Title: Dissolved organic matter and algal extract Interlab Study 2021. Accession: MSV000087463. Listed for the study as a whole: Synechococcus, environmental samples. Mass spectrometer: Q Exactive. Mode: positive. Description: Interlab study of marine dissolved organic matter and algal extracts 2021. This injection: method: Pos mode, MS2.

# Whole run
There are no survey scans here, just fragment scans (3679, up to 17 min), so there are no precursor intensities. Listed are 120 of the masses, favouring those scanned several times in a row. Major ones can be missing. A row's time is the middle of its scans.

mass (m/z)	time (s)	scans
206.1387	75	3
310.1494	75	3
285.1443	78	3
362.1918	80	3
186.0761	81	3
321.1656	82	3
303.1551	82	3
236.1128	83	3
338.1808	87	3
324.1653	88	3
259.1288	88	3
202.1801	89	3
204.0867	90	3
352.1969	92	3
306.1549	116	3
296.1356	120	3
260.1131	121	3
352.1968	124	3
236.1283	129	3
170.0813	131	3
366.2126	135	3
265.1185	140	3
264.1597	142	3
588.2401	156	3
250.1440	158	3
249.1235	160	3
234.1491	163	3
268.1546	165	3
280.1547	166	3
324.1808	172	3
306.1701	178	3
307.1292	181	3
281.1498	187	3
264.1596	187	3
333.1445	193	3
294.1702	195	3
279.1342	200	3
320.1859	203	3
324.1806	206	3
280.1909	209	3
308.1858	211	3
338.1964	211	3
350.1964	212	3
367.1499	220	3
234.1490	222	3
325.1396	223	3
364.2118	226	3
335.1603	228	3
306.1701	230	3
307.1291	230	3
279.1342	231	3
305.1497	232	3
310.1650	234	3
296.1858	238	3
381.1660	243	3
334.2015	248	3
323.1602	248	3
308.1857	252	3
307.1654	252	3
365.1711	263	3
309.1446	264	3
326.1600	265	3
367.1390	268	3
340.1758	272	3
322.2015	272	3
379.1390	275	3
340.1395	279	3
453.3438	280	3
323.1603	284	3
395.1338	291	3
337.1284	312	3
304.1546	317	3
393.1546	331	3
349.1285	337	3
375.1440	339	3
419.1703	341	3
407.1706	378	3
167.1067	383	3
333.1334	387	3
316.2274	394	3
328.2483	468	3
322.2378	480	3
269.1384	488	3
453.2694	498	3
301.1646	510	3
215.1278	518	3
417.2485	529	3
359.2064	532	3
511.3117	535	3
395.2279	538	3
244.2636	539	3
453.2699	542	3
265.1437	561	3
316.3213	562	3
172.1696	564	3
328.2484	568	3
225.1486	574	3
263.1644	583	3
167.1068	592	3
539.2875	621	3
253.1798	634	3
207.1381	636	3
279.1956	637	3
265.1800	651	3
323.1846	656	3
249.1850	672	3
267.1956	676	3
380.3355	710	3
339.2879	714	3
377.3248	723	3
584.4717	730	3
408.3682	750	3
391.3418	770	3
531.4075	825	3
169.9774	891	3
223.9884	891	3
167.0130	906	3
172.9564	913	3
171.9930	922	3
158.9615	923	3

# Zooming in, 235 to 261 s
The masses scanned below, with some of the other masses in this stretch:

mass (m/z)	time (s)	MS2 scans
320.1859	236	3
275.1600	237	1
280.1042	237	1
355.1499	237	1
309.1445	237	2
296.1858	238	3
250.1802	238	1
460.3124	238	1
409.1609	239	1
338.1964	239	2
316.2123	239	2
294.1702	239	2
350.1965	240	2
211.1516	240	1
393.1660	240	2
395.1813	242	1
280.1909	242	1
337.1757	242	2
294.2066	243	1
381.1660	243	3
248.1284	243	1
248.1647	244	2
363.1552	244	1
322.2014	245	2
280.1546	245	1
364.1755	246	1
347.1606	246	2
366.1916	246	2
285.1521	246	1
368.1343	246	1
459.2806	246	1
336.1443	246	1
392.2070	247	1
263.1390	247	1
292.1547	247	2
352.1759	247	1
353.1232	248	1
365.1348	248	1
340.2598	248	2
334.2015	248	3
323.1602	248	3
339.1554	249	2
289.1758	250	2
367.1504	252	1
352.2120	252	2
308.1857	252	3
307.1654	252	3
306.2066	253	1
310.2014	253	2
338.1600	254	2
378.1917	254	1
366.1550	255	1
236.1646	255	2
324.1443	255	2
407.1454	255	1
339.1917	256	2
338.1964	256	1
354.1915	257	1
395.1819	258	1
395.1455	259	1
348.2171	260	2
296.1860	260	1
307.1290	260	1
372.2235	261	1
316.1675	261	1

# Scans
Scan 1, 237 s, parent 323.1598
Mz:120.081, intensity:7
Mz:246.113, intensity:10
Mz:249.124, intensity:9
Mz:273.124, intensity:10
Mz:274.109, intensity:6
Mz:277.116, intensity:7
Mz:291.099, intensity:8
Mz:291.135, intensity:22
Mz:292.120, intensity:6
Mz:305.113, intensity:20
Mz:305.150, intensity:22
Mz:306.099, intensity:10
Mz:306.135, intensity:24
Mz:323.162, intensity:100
Best ion formula, uncertain: C16H23N2O5+.
Assigned peaks: 323.162 = C16H23N2O5+ precursor | 306.135 = C16H20NO5+ (loss of NH3) | 305.150 = C16H21N2O4+ (loss of H2O) | 291.135 = C15H19N2O4+ (loss of CH4O) | 274.109 = C15H16NO4+ | 273.124 = C15H17N2O3+ | 249.124 = C13H17N2O3+ (loss of C3H6O2) | 246.113 = C14H16NO3+ (loss of C2H7NO2) | 120.081 = C8H10N+

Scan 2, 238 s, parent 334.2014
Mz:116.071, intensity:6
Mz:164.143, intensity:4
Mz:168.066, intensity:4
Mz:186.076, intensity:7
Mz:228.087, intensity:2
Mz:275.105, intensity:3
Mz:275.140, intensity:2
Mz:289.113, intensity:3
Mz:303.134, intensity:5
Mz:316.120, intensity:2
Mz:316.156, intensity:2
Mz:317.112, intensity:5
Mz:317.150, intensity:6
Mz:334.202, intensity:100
Best ion formula, uncertain: C19H28NO4+. A better scan would help confirm this.
Assigned peaks: 334.202 = C19H28NO4+ precursor | 186.076 = C8H12NO4+ (loss of C11H16) | 168.066 = C8H10NO3+ (loss of C11H18O) | 164.143 = C11H18N+ (loss of C8H10O4) | 116.071 = C5H10NO2+

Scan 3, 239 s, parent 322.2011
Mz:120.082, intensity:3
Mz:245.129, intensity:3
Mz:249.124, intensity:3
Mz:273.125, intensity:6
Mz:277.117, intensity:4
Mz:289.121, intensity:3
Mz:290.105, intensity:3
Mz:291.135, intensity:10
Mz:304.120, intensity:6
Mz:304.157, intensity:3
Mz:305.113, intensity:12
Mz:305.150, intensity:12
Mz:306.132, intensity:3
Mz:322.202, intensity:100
Best ion formula, uncertain: C18H28NO4+. Another ion of the same compound would help confirm this.

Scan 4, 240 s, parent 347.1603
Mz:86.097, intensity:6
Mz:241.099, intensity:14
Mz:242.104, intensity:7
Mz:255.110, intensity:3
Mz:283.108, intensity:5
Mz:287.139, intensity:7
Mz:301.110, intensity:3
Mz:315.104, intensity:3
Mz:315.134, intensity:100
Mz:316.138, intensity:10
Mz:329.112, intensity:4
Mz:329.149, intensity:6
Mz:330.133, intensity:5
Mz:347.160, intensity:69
The ion is C18H23N2O5+.
Assigned peaks: 347.160 = C18H23N2O5+ precursor | 330.133 = C18H20NO5+ (loss of NH3) | 315.134 = C17H19N2O4+ (loss of CH4O) | 287.139 = C16H19N2O3+ (loss of C2H4O2) | 283.108 = C16H15N2O3+ | 241.099 = C14H13N2O2+ (loss of C4H10O3) | 86.097 = C5H12N+

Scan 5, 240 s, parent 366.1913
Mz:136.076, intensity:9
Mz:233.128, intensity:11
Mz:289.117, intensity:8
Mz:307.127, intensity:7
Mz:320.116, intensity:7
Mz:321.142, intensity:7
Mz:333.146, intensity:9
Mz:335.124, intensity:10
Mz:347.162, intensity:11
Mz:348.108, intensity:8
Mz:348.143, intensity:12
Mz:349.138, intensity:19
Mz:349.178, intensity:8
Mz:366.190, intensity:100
Fragments with one fitting formula: 136.076 C8H10NO+. Formula: undetermined. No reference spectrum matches.

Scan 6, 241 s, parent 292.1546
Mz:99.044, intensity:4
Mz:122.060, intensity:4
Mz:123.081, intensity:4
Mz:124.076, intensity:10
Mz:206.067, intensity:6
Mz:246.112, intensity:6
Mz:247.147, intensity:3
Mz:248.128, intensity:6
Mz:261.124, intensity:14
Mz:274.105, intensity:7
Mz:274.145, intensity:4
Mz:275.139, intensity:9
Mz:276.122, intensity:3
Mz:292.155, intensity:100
Best ion formula, uncertain: C16H22NO4+.

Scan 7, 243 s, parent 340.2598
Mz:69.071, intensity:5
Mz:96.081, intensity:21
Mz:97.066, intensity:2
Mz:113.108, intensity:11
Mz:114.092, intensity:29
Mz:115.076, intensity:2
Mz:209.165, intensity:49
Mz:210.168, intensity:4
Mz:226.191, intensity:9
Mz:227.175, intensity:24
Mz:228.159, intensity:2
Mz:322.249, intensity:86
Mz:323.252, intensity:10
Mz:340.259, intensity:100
Likely O=C1CCCCCNC(=O)CCCCCNC(=O)CCCCCN1 (C18H33N3O3, [M+H]+). Class: Lactams.
Candidates for C18H33N3O3 [M+H]+, with the chance of each: O=C1CCCCCNC(=O)CCCCCNC(=O)CCCCCN1 0.75 | not listed 0.25
Assigned peaks: 340.259 = C18H34N3O3+ precursor | 322.249 = C18H32N3O2+ (loss of H2O) | 227.175 = C12H23N2O2+ (loss of C6H11NO) | 226.191 = C12H24N3O+ (loss of C6H10O2) | 209.165 = C12H21N2O+ (loss of C6H13NO2) | 114.092 = C6H12NO+ | 113.108 = C6H13N2+ | 96.081 = C6H10N+ | 69.071 = C5H9+

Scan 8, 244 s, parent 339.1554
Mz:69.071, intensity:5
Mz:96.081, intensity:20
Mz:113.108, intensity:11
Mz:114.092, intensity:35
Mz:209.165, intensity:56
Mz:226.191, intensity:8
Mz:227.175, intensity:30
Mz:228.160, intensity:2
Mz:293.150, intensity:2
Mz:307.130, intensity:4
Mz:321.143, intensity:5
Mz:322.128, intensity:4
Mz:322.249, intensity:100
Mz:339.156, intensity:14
Best ion formula, uncertain: C16H23N2O6+. A better scan would help confirm this.

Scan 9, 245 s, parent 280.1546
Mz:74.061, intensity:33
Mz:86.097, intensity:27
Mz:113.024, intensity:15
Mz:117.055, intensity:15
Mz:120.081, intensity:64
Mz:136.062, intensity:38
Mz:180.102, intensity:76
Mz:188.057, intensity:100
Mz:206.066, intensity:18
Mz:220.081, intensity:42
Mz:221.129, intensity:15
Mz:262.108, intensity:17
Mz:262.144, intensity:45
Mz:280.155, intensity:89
Best ion formula, uncertain: C15H22NO4+.
Assigned peaks: 280.155 = C15H22NO4+ precursor | 262.144 = C15H20NO3+ (loss of H2O) | 180.102 = C10H14NO2+ (loss of C5H8O2) | 136.062 = C4H10NO4+ (loss of C11H12) | 120.081 = C8H10N+ (loss of C7H12O4) | 117.055 = C5H9O3+ (loss of C10H13NO) | 113.024 = C5H5O3+ (loss of C10H17NO) | 86.097 = C5H12N+ (loss of C10H10O4) | 74.061 = C3H8NO+

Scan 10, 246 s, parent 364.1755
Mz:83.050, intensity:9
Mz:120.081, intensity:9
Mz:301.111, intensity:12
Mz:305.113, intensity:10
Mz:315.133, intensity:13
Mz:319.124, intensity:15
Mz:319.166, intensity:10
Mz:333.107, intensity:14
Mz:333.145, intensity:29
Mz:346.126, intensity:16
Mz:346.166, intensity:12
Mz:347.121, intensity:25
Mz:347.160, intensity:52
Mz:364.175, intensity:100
Best ion formula, uncertain: C19H26NO6+.

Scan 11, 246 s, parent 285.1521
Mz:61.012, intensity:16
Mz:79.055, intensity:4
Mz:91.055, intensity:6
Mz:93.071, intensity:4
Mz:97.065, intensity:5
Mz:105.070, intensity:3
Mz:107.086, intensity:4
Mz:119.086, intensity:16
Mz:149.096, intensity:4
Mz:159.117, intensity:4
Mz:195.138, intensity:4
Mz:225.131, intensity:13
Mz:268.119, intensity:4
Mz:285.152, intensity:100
Precursor loses C2H4O2 to 225.131. Fragments with one fitting formula: 119.086 C9H11+, 107.086 C8H11+, 105.070 C8H9+, 97.065 C6H9O+, 93.071 C7H9+, 91.055 C7H7+, 79.055 C6H7+. Formula: undetermined. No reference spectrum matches.

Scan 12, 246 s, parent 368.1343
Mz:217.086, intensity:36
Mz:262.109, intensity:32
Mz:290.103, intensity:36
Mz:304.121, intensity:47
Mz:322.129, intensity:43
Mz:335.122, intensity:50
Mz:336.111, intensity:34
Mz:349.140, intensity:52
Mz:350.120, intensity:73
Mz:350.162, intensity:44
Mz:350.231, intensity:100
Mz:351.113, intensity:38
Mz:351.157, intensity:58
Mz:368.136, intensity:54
The ion is C17H22NO8+. A better scan would help confirm this.
Assigned peaks: 368.136 = C17H22NO8+ precursor | 322.129 = C16H20NO6+ (loss of CH2O2) | 290.103 = C15H16NO5+ (loss of C2H6O3) | 262.109 = C14H16NO4+ (loss of C3H6O4) | 217.086 = C13H13O3+ (loss of C4H9NO5)

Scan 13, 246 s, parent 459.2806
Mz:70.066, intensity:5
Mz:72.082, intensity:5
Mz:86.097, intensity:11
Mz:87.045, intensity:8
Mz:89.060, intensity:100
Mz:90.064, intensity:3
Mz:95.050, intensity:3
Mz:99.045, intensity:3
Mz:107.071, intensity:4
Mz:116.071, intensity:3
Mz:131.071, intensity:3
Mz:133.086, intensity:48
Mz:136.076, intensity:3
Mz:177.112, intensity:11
Fragments with one fitting formula: 89.060 C4H9O2+, 87.045 C4H7O2+, 86.097 C5H12N+. Formula: undetermined. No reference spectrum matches.

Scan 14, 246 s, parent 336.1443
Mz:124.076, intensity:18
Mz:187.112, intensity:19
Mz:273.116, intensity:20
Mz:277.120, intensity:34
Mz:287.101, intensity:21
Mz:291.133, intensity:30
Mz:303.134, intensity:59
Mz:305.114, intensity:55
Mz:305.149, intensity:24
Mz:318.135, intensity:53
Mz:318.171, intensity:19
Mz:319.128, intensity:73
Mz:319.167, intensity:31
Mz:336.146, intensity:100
Best ion formula, uncertain: C17H22NO6+. Possibly formed in the source.

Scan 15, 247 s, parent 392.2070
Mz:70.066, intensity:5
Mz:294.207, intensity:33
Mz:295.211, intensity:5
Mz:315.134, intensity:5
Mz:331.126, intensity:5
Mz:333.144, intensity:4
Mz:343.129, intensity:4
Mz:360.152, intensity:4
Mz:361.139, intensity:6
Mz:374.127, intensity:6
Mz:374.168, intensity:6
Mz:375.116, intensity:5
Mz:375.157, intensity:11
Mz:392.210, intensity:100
Fragments with one fitting formula: 70.066 C4H8N+. Formula: undetermined. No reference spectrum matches.

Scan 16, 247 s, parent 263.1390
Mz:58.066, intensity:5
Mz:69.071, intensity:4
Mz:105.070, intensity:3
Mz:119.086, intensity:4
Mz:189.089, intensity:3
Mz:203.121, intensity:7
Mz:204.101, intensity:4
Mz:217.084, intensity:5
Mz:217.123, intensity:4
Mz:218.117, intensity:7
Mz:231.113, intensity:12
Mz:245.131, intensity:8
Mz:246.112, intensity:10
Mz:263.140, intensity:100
Best ion formula, uncertain: C14H19N2O3+.
Assigned peaks: 263.140 = C14H19N2O3+ precursor | 231.113 = C13H15N2O2+ (loss of CH4O) | 218.117 = C13H16NO2+ (loss of CH3NO) | 119.086 = C9H11+ (loss of C5H8N2O3) | 105.070 = C8H9+ (loss of C6H10N2O3) | 69.071 = C5H9+ (loss of C9H10N2O3) | 58.066 = C3H8N+

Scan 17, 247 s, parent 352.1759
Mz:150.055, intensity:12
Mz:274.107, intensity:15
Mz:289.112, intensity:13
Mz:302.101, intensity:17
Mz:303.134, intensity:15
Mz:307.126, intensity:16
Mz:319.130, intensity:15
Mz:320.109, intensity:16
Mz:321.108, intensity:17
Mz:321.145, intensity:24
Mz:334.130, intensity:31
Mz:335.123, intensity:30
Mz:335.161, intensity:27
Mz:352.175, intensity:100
Formula: undetermined. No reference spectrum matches.

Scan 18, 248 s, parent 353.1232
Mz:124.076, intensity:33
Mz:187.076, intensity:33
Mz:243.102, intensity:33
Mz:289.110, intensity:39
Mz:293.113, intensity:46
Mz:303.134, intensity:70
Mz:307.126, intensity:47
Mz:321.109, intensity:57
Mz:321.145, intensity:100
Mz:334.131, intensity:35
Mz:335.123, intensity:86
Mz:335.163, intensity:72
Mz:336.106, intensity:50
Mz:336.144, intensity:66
Reads as metal adduct ion.

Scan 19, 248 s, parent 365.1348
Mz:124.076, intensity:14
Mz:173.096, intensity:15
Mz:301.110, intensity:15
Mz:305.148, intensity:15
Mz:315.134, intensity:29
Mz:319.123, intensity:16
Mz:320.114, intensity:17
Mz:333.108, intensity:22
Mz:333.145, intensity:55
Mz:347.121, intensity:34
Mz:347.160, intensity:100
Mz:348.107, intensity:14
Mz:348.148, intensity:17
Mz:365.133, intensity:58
Precursor loses CH3NO to 320.114. Fragments with one fitting formula: 124.076 C7H10NO+. Formula: undetermined. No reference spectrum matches.

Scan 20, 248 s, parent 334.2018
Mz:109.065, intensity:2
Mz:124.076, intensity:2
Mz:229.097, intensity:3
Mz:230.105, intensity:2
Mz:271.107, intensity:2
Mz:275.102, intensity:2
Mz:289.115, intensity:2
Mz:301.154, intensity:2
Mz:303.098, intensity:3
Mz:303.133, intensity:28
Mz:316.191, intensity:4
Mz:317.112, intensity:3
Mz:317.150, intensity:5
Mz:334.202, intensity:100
The ion is C19H28NO4+. A better scan would help confirm this.

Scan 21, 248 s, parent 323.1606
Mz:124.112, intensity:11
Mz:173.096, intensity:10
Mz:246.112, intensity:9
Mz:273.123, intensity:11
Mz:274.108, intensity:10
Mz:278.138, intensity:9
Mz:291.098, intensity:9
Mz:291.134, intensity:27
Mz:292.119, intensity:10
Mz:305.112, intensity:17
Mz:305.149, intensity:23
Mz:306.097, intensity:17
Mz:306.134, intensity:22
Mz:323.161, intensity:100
The ion is C16H23N2O5+.
Assigned peaks: 323.161 = C16H23N2O5+ precursor | 306.134 = C16H20NO5+ (loss of NH3) | 305.149 = C16H21N2O4+ (loss of H2O) | 292.119 = C15H18NO5+ (loss of CH5N) | 291.134 = C15H19N2O4+ (loss of CH4O) | 278.138 = C15H20NO4+ (loss of CH3NO) | 274.108 = C15H16NO4+ | 273.123 = C15H17N2O3+ | 173.096 = C12H13O+ (loss of C4H10N2O4) | 124.112 = C8H14N+ (loss of C8H9NO5)

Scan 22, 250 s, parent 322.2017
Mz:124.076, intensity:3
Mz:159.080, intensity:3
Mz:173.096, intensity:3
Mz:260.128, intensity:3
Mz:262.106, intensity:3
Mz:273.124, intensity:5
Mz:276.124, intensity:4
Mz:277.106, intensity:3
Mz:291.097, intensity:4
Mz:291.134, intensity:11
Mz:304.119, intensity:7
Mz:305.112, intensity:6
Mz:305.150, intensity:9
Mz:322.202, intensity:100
Best ion formula, uncertain: C18H28NO4+. A better scan would help confirm this.

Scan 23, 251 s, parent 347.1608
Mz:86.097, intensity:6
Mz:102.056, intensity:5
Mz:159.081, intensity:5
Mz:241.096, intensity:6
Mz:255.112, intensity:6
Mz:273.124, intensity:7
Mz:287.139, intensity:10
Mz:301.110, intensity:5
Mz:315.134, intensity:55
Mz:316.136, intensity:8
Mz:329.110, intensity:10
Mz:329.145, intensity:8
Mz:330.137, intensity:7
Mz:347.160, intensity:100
Best ion formula, uncertain: C18H23N2O5+.
Assigned peaks: 347.160 = C18H23N2O5+ precursor | 315.134 = C17H19N2O4+ (loss of CH4O) | 273.124 = C15H17N2O3+ (loss of C3H6O2) | 255.112 = C12H17NO5+• | 159.081 = C11H11O+ (loss of C7H12N2O4) | 102.056 = C4H8NO2+ | 86.097 = C5H12N+

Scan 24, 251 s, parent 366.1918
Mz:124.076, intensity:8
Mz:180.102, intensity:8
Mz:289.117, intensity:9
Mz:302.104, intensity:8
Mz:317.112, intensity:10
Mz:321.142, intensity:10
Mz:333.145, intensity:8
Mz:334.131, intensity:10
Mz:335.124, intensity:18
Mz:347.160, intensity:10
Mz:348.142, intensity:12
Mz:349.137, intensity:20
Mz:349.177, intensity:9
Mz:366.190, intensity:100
Best ion formula, uncertain: C19H28NO6+. A better scan would help confirm this.

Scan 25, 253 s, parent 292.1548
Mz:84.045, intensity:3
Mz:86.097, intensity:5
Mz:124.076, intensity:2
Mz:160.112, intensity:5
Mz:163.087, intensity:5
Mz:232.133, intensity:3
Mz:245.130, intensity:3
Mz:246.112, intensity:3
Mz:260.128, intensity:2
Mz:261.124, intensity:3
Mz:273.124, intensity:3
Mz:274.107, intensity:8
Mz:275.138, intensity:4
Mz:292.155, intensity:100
Best ion formula, uncertain: C16H22NO4+. A better scan would help confirm this.

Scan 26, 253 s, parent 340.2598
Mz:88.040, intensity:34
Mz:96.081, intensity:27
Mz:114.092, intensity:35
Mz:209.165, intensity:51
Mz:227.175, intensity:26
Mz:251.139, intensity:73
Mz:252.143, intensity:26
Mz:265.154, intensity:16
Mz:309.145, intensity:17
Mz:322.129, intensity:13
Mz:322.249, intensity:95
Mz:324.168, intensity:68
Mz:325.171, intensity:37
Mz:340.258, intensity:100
Fragments with one fitting formula: 114.092 C6H12NO+, 96.081 C6H10N+, 88.040 C3H6NO2+. Formula: undetermined. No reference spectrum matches.

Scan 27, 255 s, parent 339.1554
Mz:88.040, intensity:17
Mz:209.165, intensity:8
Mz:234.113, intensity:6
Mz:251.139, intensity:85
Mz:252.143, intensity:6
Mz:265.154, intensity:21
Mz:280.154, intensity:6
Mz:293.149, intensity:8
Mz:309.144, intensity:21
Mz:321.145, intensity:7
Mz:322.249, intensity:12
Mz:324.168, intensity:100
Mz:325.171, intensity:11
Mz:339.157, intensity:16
Best ion formula, uncertain: C16H23N2O6+. A better scan would help confirm this.

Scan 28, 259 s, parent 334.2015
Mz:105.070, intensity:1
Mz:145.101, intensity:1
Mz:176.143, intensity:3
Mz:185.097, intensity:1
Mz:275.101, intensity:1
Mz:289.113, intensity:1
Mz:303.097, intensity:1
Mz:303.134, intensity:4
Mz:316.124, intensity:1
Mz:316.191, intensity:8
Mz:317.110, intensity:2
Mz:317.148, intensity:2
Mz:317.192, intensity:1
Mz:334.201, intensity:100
The ion is C19H28NO4+.
Assigned peaks: 334.201 = C19H28NO4+ precursor | 316.191 = C19H26NO3+ (loss of H2O) | 185.097 = C13H13O+ (loss of C6H15NO3) | 176.143 = C12H18N+ (loss of C7H10O4) | 145.101 = C11H13+ (loss of C8H15NO4) | 105.070 = C8H9+

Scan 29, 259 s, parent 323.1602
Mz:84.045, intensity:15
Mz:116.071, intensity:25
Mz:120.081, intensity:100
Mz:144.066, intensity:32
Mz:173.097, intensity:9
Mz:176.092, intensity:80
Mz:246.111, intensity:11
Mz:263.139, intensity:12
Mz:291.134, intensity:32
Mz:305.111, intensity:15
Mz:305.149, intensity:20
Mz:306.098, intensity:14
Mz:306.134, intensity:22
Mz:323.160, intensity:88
[M+H]+ of C16H22N2O5; a weak lead is COC(=O)CCC(NC(=O)C(N)Cc1ccccc1)C(=O)OC or something close to it.
Assigned peaks: 323.160 = C16H23N2O5+ precursor | 306.134 = C16H20NO5+ (loss of NH3) | 305.149 = C16H21N2O4+ (loss of H2O) | 291.134 = C15H19N2O4+ (loss of CH4O) | 263.139 = C14H19N2O3+ (loss of C2H4O2) | 176.092 = C7H14NO4+ (loss of C9H9NO) | 173.097 = C12H13O+ (loss of C4H10N2O4) | 144.066 = C6H10NO3+ (loss of C10H13NO2) | 120.081 = C8H10N+ | 116.071 = C5H10NO2+ | 84.045 = C4H6NO+

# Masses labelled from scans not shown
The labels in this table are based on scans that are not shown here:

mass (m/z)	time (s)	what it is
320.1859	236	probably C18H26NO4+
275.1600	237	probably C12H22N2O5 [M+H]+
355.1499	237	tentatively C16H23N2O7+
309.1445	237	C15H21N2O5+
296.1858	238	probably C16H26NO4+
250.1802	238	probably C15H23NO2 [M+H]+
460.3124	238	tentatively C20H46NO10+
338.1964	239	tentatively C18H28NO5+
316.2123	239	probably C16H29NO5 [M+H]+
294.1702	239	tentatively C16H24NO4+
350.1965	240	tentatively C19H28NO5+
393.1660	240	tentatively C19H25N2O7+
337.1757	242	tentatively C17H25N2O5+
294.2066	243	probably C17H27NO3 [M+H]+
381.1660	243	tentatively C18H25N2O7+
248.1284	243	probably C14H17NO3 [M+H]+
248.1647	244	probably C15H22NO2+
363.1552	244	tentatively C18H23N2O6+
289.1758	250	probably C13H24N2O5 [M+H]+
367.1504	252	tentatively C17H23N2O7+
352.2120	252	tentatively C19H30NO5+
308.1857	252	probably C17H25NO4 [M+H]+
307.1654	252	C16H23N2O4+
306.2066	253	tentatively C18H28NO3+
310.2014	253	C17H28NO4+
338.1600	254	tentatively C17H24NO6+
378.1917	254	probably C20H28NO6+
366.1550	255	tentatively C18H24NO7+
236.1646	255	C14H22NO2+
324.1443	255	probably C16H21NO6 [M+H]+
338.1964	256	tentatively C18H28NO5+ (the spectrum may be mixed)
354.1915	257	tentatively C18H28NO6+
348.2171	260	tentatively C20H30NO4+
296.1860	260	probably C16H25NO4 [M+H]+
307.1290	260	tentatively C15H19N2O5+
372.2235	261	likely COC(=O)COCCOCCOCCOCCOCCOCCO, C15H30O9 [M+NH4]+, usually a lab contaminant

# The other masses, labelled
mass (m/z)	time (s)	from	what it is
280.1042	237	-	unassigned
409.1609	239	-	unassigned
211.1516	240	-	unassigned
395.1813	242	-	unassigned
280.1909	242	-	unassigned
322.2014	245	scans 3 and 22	tentatively C18H28NO4+
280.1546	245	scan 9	tentatively C15H22NO4+
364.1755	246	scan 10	tentatively C19H26NO6+
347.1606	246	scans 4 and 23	C18H23N2O5+
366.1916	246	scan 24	tentatively C19H28NO6+
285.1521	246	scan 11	unassigned
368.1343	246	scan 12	probably C17H22NO8+
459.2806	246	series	probably an ethoxylated polymer, one of a series 44.026 Da apart in neutral mass
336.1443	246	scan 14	tentatively C17H22NO6+
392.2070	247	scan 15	unassigned
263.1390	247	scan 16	tentatively C14H19N2O3+
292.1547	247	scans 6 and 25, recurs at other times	tentatively C16H22NO4+ (perhaps background, or a peak's tail)
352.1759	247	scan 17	unassigned
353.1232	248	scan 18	probably a metal adduct ion
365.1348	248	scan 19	unassigned
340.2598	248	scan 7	likely O=C1CCCCCNC(=O)CCCCCNC(=O)CCCCCN1, C18H33N3O3 [M+H]+, usually a lab contaminant
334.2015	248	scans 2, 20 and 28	tentatively C19H28NO4+
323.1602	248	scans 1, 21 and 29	tentatively COC(=O)CCC(NC(=O)C(N)Cc1ccccc1)C(=O)OC or an isomer, C16H22N2O5 [M+H]+
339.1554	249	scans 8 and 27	tentatively C16H23N2O6+
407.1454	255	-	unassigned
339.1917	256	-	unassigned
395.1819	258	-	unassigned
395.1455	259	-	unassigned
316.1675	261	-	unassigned